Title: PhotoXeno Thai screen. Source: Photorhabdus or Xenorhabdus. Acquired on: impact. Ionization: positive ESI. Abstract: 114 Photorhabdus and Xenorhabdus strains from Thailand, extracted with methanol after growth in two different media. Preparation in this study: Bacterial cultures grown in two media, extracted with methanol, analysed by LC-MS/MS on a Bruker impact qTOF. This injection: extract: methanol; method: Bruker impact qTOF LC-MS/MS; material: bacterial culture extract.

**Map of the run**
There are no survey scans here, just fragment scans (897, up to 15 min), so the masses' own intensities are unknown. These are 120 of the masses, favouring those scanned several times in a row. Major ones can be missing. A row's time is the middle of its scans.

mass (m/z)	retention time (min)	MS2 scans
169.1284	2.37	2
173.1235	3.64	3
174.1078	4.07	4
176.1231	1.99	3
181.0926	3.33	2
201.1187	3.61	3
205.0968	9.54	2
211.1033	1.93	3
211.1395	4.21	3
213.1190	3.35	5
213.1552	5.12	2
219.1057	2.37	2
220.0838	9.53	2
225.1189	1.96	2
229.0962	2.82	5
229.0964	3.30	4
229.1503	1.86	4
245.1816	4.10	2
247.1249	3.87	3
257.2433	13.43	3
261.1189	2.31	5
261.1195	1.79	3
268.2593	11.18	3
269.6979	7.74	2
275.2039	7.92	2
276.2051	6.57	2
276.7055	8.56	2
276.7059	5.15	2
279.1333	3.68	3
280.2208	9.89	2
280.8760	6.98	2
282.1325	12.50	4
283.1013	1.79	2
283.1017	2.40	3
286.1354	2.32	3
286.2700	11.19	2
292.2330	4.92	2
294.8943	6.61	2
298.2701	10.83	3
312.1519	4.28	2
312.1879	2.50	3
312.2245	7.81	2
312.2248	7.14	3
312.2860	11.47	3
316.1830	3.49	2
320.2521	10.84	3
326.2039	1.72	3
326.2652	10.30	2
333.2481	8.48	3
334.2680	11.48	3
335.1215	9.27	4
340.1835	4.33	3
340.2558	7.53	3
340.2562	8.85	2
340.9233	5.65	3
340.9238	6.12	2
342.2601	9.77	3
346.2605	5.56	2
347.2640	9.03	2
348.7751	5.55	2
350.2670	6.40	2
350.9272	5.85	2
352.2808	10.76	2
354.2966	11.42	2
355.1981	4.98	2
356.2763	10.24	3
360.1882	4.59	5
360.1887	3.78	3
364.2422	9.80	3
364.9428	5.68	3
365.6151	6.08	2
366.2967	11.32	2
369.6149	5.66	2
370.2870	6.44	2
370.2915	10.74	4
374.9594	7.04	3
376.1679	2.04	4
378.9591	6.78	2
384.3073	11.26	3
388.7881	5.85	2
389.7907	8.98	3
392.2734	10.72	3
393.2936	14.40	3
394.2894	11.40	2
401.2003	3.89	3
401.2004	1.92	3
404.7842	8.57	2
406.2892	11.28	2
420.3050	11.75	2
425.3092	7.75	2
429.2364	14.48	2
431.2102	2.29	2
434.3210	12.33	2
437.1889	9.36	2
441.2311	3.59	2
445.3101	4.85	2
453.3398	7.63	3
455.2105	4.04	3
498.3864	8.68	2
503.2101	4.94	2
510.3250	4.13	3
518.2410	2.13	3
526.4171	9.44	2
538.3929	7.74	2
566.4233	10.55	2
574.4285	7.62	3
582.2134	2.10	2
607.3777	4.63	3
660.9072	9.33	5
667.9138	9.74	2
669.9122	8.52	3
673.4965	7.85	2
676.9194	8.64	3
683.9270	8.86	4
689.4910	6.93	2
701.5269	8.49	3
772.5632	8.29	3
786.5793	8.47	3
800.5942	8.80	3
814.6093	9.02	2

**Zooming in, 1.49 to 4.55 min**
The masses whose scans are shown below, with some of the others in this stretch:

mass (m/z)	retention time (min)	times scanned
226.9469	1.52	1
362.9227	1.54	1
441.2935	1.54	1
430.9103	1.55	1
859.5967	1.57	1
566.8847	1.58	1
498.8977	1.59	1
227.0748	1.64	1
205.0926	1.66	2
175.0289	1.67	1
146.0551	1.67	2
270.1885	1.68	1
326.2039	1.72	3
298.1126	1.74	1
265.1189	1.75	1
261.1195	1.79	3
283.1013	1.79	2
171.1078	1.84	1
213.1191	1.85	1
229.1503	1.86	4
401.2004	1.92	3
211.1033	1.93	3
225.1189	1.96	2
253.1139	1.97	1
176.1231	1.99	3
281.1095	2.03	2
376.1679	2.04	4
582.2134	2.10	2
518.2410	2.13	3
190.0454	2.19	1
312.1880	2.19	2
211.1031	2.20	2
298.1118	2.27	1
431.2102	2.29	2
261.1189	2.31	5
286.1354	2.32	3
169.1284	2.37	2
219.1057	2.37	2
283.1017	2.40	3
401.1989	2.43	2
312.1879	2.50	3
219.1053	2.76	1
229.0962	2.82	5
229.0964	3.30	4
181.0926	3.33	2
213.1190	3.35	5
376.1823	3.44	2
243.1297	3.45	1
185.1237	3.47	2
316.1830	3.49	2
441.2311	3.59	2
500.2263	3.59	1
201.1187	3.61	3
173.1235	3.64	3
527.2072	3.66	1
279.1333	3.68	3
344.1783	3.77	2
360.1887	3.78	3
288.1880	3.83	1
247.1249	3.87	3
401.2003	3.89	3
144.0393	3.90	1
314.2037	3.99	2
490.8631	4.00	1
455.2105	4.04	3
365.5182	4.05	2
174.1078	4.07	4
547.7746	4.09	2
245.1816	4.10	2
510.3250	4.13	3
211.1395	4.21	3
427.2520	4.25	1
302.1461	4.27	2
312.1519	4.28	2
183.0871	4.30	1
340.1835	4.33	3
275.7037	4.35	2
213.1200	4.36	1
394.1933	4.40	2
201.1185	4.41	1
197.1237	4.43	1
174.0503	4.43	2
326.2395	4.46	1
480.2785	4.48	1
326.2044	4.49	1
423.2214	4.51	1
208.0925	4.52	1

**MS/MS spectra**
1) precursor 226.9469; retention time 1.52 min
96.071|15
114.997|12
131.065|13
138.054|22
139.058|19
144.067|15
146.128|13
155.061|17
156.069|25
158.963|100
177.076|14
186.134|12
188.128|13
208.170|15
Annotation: No annotation.

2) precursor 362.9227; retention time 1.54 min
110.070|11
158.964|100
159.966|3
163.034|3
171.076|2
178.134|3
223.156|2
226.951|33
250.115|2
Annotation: Reads as salt cluster ion. (p = 0.80)

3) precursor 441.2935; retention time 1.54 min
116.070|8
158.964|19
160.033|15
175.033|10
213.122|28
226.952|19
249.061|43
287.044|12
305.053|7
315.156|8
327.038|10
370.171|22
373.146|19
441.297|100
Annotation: By mass alone: 116.070 C5H10NO2+.

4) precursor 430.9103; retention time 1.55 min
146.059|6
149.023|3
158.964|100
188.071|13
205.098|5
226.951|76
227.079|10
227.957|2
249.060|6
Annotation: Reads as salt cluster ion. (p = 0.89)

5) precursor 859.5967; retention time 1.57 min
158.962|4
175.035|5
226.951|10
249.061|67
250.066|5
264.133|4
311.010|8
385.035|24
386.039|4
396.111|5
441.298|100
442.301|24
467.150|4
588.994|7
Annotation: The ion is C52H84NaO8+. This scan alone may not settle the call. (p = 0.91).
Fragment ions: 175.035: C8H8NaO3+; 249.061: C9H13O8+
Chance of each structure for C26H42O4 [2M+Na]+: Diisononyl phthalate, CC(C)CCCCCCOC(=O)c1ccccc1C(=O)OCCCCCCC(C)C 29%; Dinonyl phthalate, CCCCCCCCCOC(=O)c1ccccc1C(=O)OCCCCCCCCC 5%; bis(2-ethylheptyl) benzene-1,2-dicarboxylate, CCCCCC(CC)COC(=O)c1ccccc1C(=O)OCC(CC)CCCCC 4%; bis(2,6-dimethylheptyl) benzene-1,2-dicarboxylate, CC(C)CCCC(C)COC(=O)c1ccccc1C(=O)OCC(C)CCCC(C)C 4%; Di(2,6-dimethyl-4-heptyl) phthalate, CC(C)CC(CC(C)C)OC(=O)c1ccccc1C(=O)OC(CC(C)C)CC(C)C 3%; none of these 55%

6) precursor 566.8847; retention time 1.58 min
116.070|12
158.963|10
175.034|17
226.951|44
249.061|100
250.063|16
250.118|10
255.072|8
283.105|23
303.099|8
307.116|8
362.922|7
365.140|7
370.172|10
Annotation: Reads as salt cluster ion. This scan alone may not settle the call. (p = 0.56)

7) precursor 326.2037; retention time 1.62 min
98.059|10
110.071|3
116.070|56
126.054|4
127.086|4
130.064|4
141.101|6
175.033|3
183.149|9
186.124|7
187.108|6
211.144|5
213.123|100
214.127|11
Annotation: Tentatively Ile-Pro-Pro, CCC(C)C(N)C(=O)N1CCCC1C(=O)N1CCCC1C(=O)O or a related isomer (C16H27N3O4, [M+H]+). (p = 0.52). Class: Polypeptides.
Fragment ions: 98.059: C5H8NO+; 116.070: C5H10NO2+; 130.064: C9H8N+; 141.101: C7H13N2O+ loss of C9H15NO3; 183.149: C10H19N2O+ loss of C6H9NO3; 186.124: C8H16N3O2+ loss of C8H12O2; 187.108: C8H15N2O3+ loss of C8H13NO; 211.144: C11H19N2O2+ loss of C5H9NO2; 213.123: C10H17N2O3+ loss of C6H11NO
Chance of each structure for C16H27N3O4 [M+H]+: Ile-Pro-Pro, CCC(C)C(N)C(=O)N1CCCC1C(=O)N1CCCC1C(=O)O 38%; Leu-Pro-Pro, CC(C)CC(N)C(=O)N1CCCC1C(=O)N1CCCC1C(=O)O 30%; none of these 32%

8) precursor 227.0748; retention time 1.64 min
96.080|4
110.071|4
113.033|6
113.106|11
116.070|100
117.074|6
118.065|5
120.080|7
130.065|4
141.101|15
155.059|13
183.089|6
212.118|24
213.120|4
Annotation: Tentatively Tryptophan, NC(Cc1c[nH]c2ccccc12)C(=O)O (C11H12N2O2, [M+Na]+). (p = 0.61). Class: Indoles and derivatives. This ion alone may not settle the call.
Fragment ions: 116.070: C5H10NO2+ loss of C6H2NNa; 118.065: C8H8N+ loss of C3H4NNaO2; 120.080: C8H10N+ loss of C3H2NNaO2; 130.065: C9H8N+ loss of C2H4NNaO2; 155.059: C10H7N2+; 183.089: C10H12N2Na+ loss of CO2

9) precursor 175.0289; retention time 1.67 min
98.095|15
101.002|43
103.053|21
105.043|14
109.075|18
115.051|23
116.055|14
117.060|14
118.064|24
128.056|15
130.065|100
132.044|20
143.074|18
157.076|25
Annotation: Not annotated.

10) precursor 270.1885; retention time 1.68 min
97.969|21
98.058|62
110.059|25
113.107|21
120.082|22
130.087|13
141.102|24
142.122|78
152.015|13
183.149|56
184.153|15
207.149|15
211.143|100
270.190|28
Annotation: Ion C12H24N5O2+, likely [M+H]+ of C12H23N5O2; structure open. (p = 0.81). Class: Carboxylic acids and derivatives. This scan alone may not settle the call.
Fragment ions: 110.059: C6H8NO+ loss of C6H16N4O; 113.107: C6H13N2+ loss of C6H11N3O2; 120.082: C8H10N+ loss of C4H14N4O2; 130.087: C6H12NO2+ loss of C6H12N4; 141.102: C7H13N2O+ loss of C5H11N3O; 142.122: C8H16NO+ loss of C4H8N4O; 183.149: C10H19N2O+ loss of C2H5N3O; 211.143: C11H19N2O2+ loss of CH5N3; 270.190: C12H24N5O2+ (precursor)
Chance of each structure for C12H23N5O2 [M+H]+: cyclo(L-Leu-Arg), CC(C)CC1NC(=O)C(CCCNC(=N)N)NC1=O 49%; CCC(C)C1NC(=O)C(CCCNC(=N)N)NC1=O (in silico) 4%; none of these 47%

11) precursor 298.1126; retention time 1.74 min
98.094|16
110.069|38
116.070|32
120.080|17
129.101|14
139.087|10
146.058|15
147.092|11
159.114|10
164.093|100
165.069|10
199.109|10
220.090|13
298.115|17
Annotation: Tentative composition C11H16N5O5+. This scan alone may not settle the call. (p = 0.79).
Fragment ions: 98.094: C6H12N+; 110.069: C5H8N3+ loss of C6H8N2O5; 116.070: C5H10NO2+ loss of C6H6N4O3; 120.080: C8H10N+ loss of C3H6N4O5; 139.087: C7H11N2O+ loss of C4H5N3O4; 146.058: C9H8NO+ loss of C2H8N4O4; 147.092: C9H11N2+ loss of C2H5N3O5; 199.109: C9H15N2O3+ loss of C2HN3O2; 220.090: C7H14N3O5+ loss of C4H2N2; 298.115: C11H16N5O5+ (precursor)

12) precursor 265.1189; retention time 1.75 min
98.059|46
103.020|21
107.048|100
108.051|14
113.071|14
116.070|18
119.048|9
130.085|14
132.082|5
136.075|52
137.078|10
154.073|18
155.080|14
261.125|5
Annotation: Ion C10H21N2O4S+, likely [M+H]+ of C10H20N2O4S; structure open. (p = 0.86). Class: Carboxylic acids and derivatives.
Fragment ions: 98.059: C5H8NO+ loss of C5H13NO3S; 103.020: C4H7OS+ loss of C6H14N2O3; 107.048: C7H7O+; 113.071: C5H9N2O+ loss of C5H12O3S; 116.070: C5H10NO2+ loss of C5H11NO2S; 119.048: C8H7O+; 130.085: C6H12NO2+ loss of C4H9NO2S; 132.082: C6H14NS+ loss of C4H7NO4; 136.075: C8H10NO+; 155.080: C7H11N2O2+

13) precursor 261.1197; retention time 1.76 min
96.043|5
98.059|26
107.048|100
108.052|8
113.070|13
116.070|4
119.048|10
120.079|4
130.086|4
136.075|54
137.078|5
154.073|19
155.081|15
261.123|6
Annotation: Likely cyclo(tyrosyl-prolyl), O=C1NC(Cc2ccc(O)cc2)C(=O)N2CCCC12 or a close isomer (C14H16N2O3, [M+H]+). (p = 0.87). Class: Carboxylic acids and derivatives.
Fragment ions: 96.043: C5H6NO+ loss of C9H11NO2; 98.059: C5H8NO+ loss of C9H9NO2; 107.048: C7H7O+ loss of C7H10N2O2; 113.070: C5H9N2O+ loss of C9H8O2; 116.070: C5H10NO2+ loss of C9H7NO; 119.048: C8H7O+ loss of C6H10N2O2; 120.079: C8H10N+ loss of C6H7NO3; 136.075: C8H10NO+ loss of C6H7NO2; 155.081: C7H11N2O2+ loss of C7H6O; 261.123: C14H17N2O3+ (precursor)

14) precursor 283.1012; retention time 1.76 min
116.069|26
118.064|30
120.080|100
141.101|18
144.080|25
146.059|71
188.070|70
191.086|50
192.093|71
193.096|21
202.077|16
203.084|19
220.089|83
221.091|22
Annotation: Comes out with scan 13, and together they fit one molecule, C14H16N2O3, as [M+H]+ there and [M+Na]+ here. Likely cyclo(tyrosyl-prolyl), O=C1NC(Cc2ccc(O)cc2)C(=O)N2CCCC12 or a close isomer (C14H16N2O3, [M+Na]+). (p = 0.75). Class: Carboxylic acids and derivatives. This ion alone may not settle the call.
Fragment ions: 116.069: C5H10NO2+ loss of C9H6NNaO; 118.064: C8H8N+ loss of C6H8NNaO3; 120.080: C8H10N+ loss of C6H6NNaO3; 141.101: C7H13N2O+ loss of C7H3NaO2; 144.080: C10H10N+ loss of C4H6NNaO3; 146.059: C9H8NO+ loss of C5H8NNaO2; 188.070: C11H10NO2+ loss of C3H6NNaO

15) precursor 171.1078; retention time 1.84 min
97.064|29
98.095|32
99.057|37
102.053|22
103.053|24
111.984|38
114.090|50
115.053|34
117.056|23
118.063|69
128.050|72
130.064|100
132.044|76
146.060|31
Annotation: By mass alone: 98.095 C6H12N+.

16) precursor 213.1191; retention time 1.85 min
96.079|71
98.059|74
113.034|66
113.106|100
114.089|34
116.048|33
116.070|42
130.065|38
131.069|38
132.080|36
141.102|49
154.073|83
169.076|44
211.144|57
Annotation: By mass alone: 116.070 C5H10NO2+, 113.106 C6H13N2+.

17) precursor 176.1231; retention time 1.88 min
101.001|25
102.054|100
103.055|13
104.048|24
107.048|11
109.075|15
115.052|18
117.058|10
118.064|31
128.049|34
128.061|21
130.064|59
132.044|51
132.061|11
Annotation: Unassigned.

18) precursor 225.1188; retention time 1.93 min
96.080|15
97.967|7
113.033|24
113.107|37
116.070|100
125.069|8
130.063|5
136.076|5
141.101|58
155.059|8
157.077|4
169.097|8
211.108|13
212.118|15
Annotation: By mass alone: 116.070 C5H10NO2+, 113.107 C6H13N2+.

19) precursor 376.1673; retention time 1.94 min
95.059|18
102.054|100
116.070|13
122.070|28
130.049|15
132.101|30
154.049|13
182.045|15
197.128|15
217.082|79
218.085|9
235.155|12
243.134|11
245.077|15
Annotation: Ion C15H26N3O8+, likely [M+H]+ of C15H25N3O8; structure open. (p = 0.96). Class: Polypeptides.
Fragment ions: 95.059: C5H7N2+; 102.054: C4H8NO2+; 116.070: C5H10NO2+; 122.070: C6H8N3+; 130.049: C5H8NO3+; 132.101: C6H14NO2+; 154.049: C7H8NO3+; 182.045: C8H8NO4+ loss of C7H18N2O4; 197.128: C10H17N2O2+ loss of C5H9NO6; 217.082: C8H13N2O5+ loss of C7H13NO3; 243.134: C11H19N2O4+ loss of C4H7NO4
Chance of each structure for C15H25N3O8 [M+H]+: Asp-Glu-Ile, CCC(C)C(NC(=O)C(CCC(=O)O)NC(=O)C(N)CC(=O)O)C(=O)O 7%; Asp-Glu-Leu, CC(C)CC(NC(=O)C(CCC(=O)O)NC(=O)C(N)CC(=O)O)C(=O)O 6%; none of these 87%

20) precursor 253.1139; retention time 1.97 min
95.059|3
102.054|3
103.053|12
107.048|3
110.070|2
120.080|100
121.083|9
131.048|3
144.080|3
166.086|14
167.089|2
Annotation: Tentatively Ser-phe, NC(CO)C(=O)NC(Cc1ccccc1)C(=O)O or a related isomer (C12H16N2O4, [M+H]+). (p = 0.67).
Fragment ions: 103.053: C8H7+ loss of C4H10N2O4; 120.080: C8H10N+ loss of C4H7NO4; 166.086: C9H12NO2+ loss of C3H5NO2

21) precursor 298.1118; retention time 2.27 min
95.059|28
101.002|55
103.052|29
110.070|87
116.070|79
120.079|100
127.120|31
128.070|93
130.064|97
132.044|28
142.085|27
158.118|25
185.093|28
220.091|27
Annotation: By mass alone: 116.070 C5H10NO2+.

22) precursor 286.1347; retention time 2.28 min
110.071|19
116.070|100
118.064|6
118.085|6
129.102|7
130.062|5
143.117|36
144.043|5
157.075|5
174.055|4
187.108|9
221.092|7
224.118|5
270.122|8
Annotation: By mass alone: 118.085 C5H12NO2+, 116.070 C5H10NO2+.

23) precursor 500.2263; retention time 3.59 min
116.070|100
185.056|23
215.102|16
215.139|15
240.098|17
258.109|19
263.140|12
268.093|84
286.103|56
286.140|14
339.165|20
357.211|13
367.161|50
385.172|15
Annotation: By mass alone: 116.070 C5H10NO2+.

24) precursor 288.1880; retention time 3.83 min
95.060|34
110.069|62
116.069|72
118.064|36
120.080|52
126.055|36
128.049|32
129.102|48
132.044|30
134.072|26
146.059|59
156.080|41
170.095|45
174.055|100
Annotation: By mass alone: 116.069 C5H10NO2+.

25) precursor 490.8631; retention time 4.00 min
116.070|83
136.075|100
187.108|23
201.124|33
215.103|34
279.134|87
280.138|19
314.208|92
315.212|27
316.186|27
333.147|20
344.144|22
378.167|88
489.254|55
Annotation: By mass alone: 116.070 C5H10NO2+.

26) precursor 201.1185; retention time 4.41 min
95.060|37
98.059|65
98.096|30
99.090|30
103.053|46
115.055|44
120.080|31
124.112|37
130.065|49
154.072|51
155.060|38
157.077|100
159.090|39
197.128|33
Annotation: By mass alone: 124.112 C8H14N+, 98.096 C6H12N+.

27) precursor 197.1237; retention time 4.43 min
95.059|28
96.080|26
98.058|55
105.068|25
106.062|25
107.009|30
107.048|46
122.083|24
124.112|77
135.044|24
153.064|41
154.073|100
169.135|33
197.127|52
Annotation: Losses from the precursor: C3H9NO2 to 106.062. By mass alone: 124.112 C8H14N+.

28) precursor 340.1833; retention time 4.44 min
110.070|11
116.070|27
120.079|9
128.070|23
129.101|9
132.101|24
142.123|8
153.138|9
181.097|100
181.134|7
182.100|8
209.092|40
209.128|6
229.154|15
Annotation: Ion C16H26N3O5+, likely [M+H]+ of C16H25N3O5; structure open. This scan alone may not settle the call. (p = 0.84).
Fragment ions: 110.070: C5H8N3+; 116.070: C5H10NO2+; 120.079: C8H10N+; 128.070: C6H10NO2+; 132.101: C6H14NO2+; 142.123: C8H16NO+ loss of C8H10N2O4; 153.138: C9H17N2+ loss of C7H9NO5; 181.097: C9H13N2O2+ loss of C7H13NO3; 181.134: C10H17N2O+ loss of C6H9NO4; 209.092: C10H13N2O3+ loss of C6H13NO2; 209.128: C11H17N2O2+ loss of C5H9NO3; 229.154: C11H21N2O3+ loss of C5H5NO2

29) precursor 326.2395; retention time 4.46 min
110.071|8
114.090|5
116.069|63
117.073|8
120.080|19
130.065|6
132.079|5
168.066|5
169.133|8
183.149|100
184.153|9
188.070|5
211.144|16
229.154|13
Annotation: By mass alone: 116.069 C5H10NO2+. Ranked ion formulas (unconfirmed): C17H32N3O3+ 0.10.

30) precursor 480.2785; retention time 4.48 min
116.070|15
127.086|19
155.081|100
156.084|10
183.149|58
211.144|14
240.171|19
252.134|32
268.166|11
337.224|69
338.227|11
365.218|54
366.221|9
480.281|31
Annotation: Tentatively CCC(C)C(NC(=O)C1CCCN1C(=O)CNC(=O)C1CCCN1)C(=O)N1CCCC1C(=O)O or a related isomer (C23H37N5O6, [M+H]+). (p = 0.52).
Fragment ions: 116.070: C5H10NO2+; 127.086: C6H11N2O+; 155.081: C7H11N2O2+; 183.149: C10H19N2O+; 211.144: C11H19N2O2+; 365.218: C18H29N4O4+ loss of C5H9NO2; 480.281: C23H38N5O6+ (precursor)
Chance of each structure for C23H37N5O6 [M+H]+: CCC(C)C(NC(=O)C1CCCN1C(=O)CNC(=O)C1CCCN1)C(=O)N1CCCC1C(=O)O 35%; CC(C)CC(NC(=O)C1CCCN1C(=O)CNC(=O)C1CCCN1)C(=O)N1CCCC1C(=O)O (in silico) 4%; none of these 61%

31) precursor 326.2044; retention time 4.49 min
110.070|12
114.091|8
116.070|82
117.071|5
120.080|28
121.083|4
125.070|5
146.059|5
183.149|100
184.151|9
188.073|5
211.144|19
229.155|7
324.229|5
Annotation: Ion C16H28N3O4+, likely [M+H]+ of C16H27N3O4; structure open. (p = 0.80).
Fragment ions: 110.070: C5H8N3+; 114.091: C6H12NO+; 116.070: C5H10NO2+; 120.080: C8H10N+; 125.070: C6H9N2O+; 146.059: C9H8NO+; 183.149: C10H19N2O+ loss of C6H9NO3; 211.144: C11H19N2O2+ loss of C5H9NO2

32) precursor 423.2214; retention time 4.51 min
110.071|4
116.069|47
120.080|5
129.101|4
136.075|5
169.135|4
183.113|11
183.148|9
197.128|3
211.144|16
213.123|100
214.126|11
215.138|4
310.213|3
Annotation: Ion C20H31N4O6+, likely [M+H]+ of C20H30N4O6; structure open. (p = 0.93).
Fragment ions: 116.069: C5H10NO2+; 120.080: C8H10N+; 136.075: C8H10NO+; 183.113: C9H15N2O2+; 183.148: C10H19N2O+; 211.144: C11H19N2O2+; 213.123: C10H17N2O3+

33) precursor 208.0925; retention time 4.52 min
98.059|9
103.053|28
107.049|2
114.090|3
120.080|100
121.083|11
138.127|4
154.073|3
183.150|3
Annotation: [M+H]+ of C11H13NO3, probably N-acetylphenylalanine, CC(=O)NC(Cc1ccccc1)C(=O)O. (p = 0.89). Class: Carboxylic acids and derivatives.
Fragment ions: 98.059: C5H8NO+ loss of C6H6O2; 103.053: C8H7+ loss of C3H7NO3; 120.080: C8H10N+ phenylalanine immonium
Chance of each structure for C11H13NO3 [M+H]+: N-acetylphenylalanine, CC(=O)NC(Cc1ccccc1)C(=O)O 89%; none of these 11%

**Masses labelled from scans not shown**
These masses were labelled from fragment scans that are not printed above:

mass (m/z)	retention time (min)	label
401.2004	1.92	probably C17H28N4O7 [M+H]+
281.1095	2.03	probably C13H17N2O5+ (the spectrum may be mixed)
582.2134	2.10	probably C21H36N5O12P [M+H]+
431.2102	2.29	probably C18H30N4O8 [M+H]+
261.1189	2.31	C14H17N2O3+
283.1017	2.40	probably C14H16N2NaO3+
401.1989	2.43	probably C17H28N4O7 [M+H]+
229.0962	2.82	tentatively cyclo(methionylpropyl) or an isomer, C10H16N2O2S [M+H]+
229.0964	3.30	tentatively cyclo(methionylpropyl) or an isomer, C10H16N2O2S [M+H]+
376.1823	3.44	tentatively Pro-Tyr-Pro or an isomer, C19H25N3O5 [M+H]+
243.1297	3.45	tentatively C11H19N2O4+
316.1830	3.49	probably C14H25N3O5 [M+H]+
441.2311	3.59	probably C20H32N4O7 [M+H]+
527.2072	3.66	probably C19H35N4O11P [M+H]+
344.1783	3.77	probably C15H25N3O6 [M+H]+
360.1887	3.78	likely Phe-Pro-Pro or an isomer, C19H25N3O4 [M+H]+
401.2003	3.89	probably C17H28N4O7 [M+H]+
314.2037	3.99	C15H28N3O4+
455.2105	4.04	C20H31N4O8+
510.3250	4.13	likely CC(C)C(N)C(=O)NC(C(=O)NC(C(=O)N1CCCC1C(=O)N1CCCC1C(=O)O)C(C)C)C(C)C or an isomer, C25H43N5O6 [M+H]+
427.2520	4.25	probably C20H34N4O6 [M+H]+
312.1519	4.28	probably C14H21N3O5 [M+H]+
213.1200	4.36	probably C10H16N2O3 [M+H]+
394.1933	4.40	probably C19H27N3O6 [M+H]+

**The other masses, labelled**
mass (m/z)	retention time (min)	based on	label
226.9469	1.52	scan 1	unknown
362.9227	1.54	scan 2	probably a salt cluster ion
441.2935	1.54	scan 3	unknown
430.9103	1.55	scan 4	probably a salt cluster ion
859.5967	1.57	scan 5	probably C52H84NaO8+
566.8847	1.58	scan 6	probably a salt cluster ion
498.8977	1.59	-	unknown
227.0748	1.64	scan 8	tentatively Tryptophan, C11H12N2O2 [M+Na]+
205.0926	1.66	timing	probably [M+H]+ of the molecule that gives 227.0748 (tentatively Tryptophan)
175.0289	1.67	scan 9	unknown
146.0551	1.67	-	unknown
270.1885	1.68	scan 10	probably C12H23N5O2 [M+H]+
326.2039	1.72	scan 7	tentatively Ile-Pro-Pro or an isomer, C16H27N3O4 [M+H]+
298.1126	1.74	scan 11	tentatively C11H16N5O5+
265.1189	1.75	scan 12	probably C10H20N2O4S [M+H]+
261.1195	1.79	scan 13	likely cyclo(tyrosyl-prolyl) or an isomer, C14H16N2O3 [M+H]+
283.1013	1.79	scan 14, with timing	probably [M+Na]+ of the molecule that gives 261.1195 (likely cyclo(tyrosyl-prolyl) or an isomer)
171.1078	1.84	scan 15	unknown
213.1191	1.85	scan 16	unknown
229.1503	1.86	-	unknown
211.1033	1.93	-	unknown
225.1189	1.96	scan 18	unknown
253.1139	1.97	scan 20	tentatively Ser-phe or an isomer, C12H16N2O4 [M+H]+
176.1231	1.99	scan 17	unknown
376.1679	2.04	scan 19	probably C15H25N3O8 [M+H]+
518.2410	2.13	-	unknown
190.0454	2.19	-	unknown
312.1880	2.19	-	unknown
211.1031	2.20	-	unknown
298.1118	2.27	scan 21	unknown
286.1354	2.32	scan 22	unknown
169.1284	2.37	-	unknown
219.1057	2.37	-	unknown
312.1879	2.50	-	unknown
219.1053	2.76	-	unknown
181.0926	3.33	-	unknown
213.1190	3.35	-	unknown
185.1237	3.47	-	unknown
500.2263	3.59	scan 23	unknown
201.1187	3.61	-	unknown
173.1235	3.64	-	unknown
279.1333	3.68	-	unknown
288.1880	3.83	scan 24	unknown
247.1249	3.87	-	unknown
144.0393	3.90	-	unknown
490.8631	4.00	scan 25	unknown
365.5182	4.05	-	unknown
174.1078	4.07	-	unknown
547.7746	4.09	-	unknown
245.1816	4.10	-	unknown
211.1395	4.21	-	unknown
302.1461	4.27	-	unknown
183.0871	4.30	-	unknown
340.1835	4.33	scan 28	probably C16H25N3O5 [M+H]+
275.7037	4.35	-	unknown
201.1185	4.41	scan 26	unknown
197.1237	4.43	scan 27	unknown
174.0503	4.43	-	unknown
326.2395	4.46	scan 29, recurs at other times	unknown (perhaps background, or a peak's tail)
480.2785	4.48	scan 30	tentatively CCC(C)C(NC(=O)C1CCCN1C(=O)CNC(=O)C1CCCN1)C(=O)N1CCCC1C(=O)O or an isomer, C23H37N5O6 [M+H]+
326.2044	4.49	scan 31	probably C16H27N3O4 [M+H]+
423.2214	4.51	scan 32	probably C20H30N4O6 [M+H]+
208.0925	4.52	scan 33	likely N-acetylphenylalanine, C11H13NO3 [M+H]+

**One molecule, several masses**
- At 1.64 min, 2 masses probably come from one molecule, tentatively Tryptophan (C11H12N2O2): 227.0748 [M+Na]+ and 205.0926 [M+H]+.
- At 1.79 min, 2 masses probably come from one molecule, likely cyclo(tyrosyl-prolyl) or an isomer (C14H16N2O3): 261.1195 [M+H]+ and 283.1013 [M+Na]+.